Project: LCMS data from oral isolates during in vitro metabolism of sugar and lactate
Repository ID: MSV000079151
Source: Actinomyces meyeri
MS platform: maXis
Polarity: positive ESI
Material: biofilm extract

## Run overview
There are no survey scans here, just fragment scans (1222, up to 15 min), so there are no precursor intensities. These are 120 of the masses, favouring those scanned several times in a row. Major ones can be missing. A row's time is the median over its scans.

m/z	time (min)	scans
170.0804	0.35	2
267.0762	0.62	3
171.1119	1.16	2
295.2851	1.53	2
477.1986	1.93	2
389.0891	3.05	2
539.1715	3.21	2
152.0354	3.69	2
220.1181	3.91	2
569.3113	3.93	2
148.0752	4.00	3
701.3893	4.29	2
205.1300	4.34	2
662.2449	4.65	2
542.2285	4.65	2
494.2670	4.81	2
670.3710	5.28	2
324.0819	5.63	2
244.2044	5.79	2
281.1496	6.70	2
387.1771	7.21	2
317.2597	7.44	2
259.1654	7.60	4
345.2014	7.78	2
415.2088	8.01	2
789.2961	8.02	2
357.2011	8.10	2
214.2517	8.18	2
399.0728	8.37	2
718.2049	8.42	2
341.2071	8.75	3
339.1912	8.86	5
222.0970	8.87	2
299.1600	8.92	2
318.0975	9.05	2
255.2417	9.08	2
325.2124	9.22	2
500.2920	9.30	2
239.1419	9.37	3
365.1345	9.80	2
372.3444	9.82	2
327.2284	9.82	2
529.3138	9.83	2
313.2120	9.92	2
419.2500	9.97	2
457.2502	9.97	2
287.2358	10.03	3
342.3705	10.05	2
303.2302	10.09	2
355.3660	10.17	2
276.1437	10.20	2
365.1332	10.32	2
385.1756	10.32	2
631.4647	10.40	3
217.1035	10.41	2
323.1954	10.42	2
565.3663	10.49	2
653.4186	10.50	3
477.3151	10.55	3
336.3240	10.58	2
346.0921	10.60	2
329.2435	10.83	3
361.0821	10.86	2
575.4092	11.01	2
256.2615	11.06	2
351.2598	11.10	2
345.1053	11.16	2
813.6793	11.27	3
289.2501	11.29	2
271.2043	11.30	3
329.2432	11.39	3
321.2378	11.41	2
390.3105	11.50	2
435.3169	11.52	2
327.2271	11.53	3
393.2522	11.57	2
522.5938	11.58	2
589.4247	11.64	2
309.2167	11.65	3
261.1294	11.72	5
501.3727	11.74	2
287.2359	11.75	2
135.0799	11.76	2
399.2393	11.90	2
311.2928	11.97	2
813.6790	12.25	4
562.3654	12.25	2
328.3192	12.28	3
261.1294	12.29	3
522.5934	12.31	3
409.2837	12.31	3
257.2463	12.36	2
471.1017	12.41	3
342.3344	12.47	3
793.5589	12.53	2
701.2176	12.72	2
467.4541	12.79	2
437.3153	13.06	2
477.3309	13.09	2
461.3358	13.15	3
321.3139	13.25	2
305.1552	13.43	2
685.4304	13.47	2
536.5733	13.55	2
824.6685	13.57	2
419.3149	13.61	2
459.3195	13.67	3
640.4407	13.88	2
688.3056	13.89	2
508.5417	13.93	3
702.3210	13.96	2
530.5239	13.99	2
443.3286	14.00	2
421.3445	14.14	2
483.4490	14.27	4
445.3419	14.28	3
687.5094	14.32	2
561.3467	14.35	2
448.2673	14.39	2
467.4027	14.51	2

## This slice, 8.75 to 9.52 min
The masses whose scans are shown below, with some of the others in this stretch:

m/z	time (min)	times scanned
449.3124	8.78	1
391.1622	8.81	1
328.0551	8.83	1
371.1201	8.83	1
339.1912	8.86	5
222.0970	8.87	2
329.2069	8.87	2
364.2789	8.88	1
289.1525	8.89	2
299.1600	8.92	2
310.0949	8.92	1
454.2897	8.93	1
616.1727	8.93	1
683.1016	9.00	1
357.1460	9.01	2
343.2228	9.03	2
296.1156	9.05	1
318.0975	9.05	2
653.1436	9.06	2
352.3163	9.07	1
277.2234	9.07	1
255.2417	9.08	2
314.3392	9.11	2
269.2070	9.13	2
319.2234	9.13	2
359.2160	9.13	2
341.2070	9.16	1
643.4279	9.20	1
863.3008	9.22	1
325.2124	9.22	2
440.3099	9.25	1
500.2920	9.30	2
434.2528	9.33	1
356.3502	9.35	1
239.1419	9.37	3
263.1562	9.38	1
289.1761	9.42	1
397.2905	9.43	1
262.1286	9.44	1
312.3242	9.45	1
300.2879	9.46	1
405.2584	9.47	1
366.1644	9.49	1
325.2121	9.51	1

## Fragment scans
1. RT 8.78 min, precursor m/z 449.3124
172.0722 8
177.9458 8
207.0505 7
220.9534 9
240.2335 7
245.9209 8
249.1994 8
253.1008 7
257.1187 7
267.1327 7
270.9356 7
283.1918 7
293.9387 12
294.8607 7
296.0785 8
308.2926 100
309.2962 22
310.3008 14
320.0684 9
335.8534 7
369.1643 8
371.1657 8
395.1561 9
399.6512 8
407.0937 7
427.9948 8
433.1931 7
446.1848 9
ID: Losses from the precursor: C2H8NO4P to 308.2926.

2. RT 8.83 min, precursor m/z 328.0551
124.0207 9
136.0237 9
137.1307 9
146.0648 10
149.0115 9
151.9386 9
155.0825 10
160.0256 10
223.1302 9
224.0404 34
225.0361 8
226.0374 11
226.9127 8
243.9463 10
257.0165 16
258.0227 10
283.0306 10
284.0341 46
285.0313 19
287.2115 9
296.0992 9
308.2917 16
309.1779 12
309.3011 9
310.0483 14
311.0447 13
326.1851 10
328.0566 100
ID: Losses from the precursor: CH3NO to 283.0306.

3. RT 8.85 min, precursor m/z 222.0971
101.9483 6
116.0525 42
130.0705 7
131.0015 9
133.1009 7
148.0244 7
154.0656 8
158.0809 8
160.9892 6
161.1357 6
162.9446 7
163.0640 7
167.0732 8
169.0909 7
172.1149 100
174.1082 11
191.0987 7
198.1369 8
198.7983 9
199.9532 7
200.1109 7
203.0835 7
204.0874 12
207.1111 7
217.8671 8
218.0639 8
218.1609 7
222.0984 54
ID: Ion formula probably C9H20NOS2+. A better scan would help confirm this.
Ranked candidates for C9H19NOS2 [M+H]+: hydroxy N,N-dibutylcarbamodithioate, CCCCN(CCCC)C(=S)SO, p=0.34; not listed, p=0.66
Peaks: 222.0984: C9H20NOS2+ (precursor); 204.0874: C9H18NS2+ (H2O lost); 172.1149: C9H18NS+ (H2OS lost); 148.0244: C5H10NS2+ (C4H10O lost); 116.0525: C5H10NS+

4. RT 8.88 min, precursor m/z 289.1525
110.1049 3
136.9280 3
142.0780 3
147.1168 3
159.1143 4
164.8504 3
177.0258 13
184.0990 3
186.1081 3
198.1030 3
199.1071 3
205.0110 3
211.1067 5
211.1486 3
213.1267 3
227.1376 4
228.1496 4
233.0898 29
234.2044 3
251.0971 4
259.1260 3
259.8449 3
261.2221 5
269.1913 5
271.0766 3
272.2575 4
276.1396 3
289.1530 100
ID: Ion formula probably C12H27NaO4P+. A better scan would help confirm this.

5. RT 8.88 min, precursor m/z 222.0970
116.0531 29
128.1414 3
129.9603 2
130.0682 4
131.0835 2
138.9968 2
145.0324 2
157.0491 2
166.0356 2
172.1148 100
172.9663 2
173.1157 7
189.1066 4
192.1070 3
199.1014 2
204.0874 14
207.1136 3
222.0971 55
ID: Ion formula probably C9H20NOS2+. A better scan would help confirm this.
Ranked candidates for C9H19NOS2 [M+H]+: hydroxy N,N-dibutylcarbamodithioate, CCCCN(CCCC)C(=S)SO, p=0.34; not listed, p=0.66
Peaks: 222.0971: C9H20NOS2+ (precursor); 204.0874: C9H18NS2+ (H2O lost); 172.1148: C9H18NS+ (H2OS lost); 116.0531: C5H10NS+

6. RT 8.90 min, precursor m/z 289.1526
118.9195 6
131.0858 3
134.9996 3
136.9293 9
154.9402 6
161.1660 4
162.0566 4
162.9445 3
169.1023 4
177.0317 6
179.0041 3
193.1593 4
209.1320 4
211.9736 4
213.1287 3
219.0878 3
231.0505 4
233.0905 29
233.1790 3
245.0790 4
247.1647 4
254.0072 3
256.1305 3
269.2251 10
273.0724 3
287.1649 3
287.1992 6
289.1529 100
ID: Ion formula probably C12H27NaO4P+. A better scan would help confirm this.

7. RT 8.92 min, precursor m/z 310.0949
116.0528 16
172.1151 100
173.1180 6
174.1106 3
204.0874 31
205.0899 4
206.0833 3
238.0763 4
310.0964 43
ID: Tentative formulas, best first: C11H20NO7S+ 0.29; C15H20NO2S2+ 0.26.

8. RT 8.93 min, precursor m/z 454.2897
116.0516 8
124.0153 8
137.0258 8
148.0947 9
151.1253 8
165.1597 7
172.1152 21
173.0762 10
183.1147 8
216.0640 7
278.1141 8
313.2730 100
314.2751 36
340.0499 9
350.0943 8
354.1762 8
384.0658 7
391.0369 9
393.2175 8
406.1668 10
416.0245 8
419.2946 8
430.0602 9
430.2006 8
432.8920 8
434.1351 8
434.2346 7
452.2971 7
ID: Ion formula probably C21H45NO7P+. A better scan would help confirm this.
Peaks: 313.2730: C19H37O3+; 148.0947: C6H14NO3+; 124.0153: C2H7NO3P+

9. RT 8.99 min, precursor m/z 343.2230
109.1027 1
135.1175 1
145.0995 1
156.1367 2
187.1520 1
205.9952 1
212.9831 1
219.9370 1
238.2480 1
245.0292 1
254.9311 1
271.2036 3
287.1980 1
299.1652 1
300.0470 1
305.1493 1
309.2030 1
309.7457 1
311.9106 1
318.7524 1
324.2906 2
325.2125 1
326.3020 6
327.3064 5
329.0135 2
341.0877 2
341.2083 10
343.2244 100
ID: Ion formula probably C20H32NaO3+. This ion alone may not settle the call.

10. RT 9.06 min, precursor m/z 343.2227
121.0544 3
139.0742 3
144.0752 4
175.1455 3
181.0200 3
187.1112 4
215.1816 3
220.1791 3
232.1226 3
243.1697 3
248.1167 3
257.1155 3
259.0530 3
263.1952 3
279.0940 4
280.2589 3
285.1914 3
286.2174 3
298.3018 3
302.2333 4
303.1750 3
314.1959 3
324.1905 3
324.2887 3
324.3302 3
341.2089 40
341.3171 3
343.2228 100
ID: Ion formula probably C20H32NaO3+. A better scan would help confirm this.

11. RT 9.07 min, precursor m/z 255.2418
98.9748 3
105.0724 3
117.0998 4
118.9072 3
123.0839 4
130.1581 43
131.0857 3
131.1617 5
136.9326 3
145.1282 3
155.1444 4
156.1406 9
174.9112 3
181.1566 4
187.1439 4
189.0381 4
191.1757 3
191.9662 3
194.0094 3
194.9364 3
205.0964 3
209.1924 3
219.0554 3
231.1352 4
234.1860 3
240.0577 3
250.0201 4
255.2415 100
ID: Fragments with one fitting formula: 155.1444 C10H19O+, 130.1581 C8H20N+.

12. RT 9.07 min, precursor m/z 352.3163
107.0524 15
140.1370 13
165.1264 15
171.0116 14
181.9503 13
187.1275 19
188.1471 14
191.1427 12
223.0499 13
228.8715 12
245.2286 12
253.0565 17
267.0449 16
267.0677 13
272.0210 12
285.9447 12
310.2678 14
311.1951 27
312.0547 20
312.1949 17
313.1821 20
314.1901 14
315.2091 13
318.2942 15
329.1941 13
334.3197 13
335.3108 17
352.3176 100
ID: Ion formula probably C20H43NNaO2+. This ion alone may not settle the call. Much of the strong signal is not assigned to this ion.

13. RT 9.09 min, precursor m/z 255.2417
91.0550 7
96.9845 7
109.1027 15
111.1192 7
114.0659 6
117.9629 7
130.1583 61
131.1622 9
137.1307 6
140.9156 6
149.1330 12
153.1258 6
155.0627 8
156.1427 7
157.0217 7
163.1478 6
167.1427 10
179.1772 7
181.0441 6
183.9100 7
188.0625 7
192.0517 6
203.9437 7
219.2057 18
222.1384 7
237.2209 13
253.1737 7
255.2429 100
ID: Fragments with one fitting formula: 130.1583 C8H20N+, 109.1027 C8H13+.

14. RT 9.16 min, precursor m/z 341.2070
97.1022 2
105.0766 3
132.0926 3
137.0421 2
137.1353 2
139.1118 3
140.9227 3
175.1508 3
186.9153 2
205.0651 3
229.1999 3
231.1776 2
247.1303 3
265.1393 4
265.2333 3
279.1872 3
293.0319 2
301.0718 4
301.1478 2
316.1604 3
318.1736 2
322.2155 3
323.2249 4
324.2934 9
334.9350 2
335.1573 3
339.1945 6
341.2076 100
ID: Ion formula probably C20H30NaO3+. This ion alone may not settle the call.

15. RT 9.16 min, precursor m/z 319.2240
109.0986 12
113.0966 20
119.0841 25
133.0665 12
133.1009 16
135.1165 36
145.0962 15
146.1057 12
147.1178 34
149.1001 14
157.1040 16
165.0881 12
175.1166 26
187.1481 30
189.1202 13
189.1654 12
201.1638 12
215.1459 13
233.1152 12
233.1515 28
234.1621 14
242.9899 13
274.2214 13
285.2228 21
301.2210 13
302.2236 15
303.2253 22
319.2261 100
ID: Ion formula probably C20H31O3+. A better scan would help confirm this.

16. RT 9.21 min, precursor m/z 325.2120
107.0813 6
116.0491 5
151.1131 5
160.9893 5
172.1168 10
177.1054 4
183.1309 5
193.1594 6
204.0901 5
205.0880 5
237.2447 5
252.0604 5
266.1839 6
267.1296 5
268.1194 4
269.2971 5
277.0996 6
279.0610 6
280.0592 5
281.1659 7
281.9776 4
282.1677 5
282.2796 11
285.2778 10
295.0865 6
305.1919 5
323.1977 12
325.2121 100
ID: Ion formula probably C20H30NaO2+. This ion alone may not settle the call.

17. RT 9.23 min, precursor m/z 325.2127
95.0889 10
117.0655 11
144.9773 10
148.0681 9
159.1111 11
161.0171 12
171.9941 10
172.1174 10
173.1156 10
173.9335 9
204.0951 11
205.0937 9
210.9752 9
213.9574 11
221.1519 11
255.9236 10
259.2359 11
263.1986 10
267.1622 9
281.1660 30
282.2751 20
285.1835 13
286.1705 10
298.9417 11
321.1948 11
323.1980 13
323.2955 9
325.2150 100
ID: Ion formula probably C20H30NaO2+. This ion alone may not settle the call.

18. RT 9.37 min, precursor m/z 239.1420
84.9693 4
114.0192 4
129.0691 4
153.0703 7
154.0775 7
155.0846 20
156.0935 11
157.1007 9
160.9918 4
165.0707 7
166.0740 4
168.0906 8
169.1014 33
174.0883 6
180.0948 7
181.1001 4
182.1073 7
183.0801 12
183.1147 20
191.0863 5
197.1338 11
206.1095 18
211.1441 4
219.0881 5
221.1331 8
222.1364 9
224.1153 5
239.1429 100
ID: Ion formula probably C17H19O+. A better scan would help confirm this.
Peaks: 239.1429: C17H19O+ (precursor); 221.1331: C17H17+ (H2O lost); 197.1338: C15H17+ (C2H2O lost); 191.0863: C15H11+; 183.1147: C14H15+ (C3H4O lost); 183.0801: C13H11O+ (C4H8 lost); 181.1001: C14H13+ (C3H6O lost); 169.1014: C13H13+ (C4H6O lost); 165.0707: C13H9+ (C4H10O lost); 157.1007: C12H13+ (C5H6O lost); 155.0846: C12H11+ (C5H8O lost); 153.0703: C12H9+ (C5H10O lost); 129.0691: C10H9+

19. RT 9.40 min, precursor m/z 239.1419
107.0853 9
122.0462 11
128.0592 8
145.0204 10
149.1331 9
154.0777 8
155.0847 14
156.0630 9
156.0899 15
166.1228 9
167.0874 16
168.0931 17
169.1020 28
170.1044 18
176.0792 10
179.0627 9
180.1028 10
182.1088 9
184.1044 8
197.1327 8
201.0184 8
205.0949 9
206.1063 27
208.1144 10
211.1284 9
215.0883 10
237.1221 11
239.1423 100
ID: Ion formula C17H19O+; adduct and structure open. A better scan would help confirm this.

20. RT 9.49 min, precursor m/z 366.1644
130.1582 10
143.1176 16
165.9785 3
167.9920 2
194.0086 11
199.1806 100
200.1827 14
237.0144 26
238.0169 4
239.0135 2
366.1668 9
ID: Ion C18H28N3OS2+, likely [M+H]+ of C18H27N3OS2; structure open. Likely class: Benzothiazoles.
Peaks: 366.1668: C18H28N3OS2+ (precursor); 237.0144: C10H9N2OS2+; 199.1806: C11H23N2O+; 194.0086: C9H8NS2+; 143.1176: C7H15N2O+; 130.1582: C8H20N+

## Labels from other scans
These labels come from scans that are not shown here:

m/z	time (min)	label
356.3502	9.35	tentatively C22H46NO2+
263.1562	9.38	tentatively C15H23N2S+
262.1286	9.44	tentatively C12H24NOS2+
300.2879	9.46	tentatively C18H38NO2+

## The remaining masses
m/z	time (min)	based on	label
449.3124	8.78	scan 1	not assigned
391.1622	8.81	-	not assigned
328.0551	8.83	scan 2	not assigned
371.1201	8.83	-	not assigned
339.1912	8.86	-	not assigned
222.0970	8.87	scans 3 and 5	tentatively C9H20NOS2+
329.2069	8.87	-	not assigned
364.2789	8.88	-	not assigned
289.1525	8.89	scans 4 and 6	tentatively C12H27NaO4P+
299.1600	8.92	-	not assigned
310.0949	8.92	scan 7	not assigned
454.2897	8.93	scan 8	tentatively C21H45NO7P+
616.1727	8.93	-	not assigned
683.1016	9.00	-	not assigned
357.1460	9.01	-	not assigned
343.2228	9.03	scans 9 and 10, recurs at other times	tentatively C20H32NaO3+ (perhaps background, or a peak's tail)
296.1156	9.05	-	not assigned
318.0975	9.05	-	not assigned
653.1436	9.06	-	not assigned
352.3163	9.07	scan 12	tentatively C20H43NNaO2+ (the spectrum may be mixed)
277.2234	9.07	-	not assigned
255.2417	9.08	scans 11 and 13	not assigned
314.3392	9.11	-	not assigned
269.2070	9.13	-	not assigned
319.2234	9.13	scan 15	tentatively C20H31O3+
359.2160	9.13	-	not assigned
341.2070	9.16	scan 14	tentatively C20H30NaO3+
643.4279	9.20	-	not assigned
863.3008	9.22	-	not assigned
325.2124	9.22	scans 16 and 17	tentatively C20H30NaO2+
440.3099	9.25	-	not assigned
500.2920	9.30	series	probably a PEG-type polymer or detergent, in a series with steps of C2H4O
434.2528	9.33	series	probably a PEG-type polymer or detergent, in a series with steps of C2H4O
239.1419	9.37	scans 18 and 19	tentatively C17H19O+
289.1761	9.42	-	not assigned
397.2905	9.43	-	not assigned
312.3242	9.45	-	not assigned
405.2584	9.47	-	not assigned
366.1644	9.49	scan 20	probably C18H27N3OS2 [M+H]+
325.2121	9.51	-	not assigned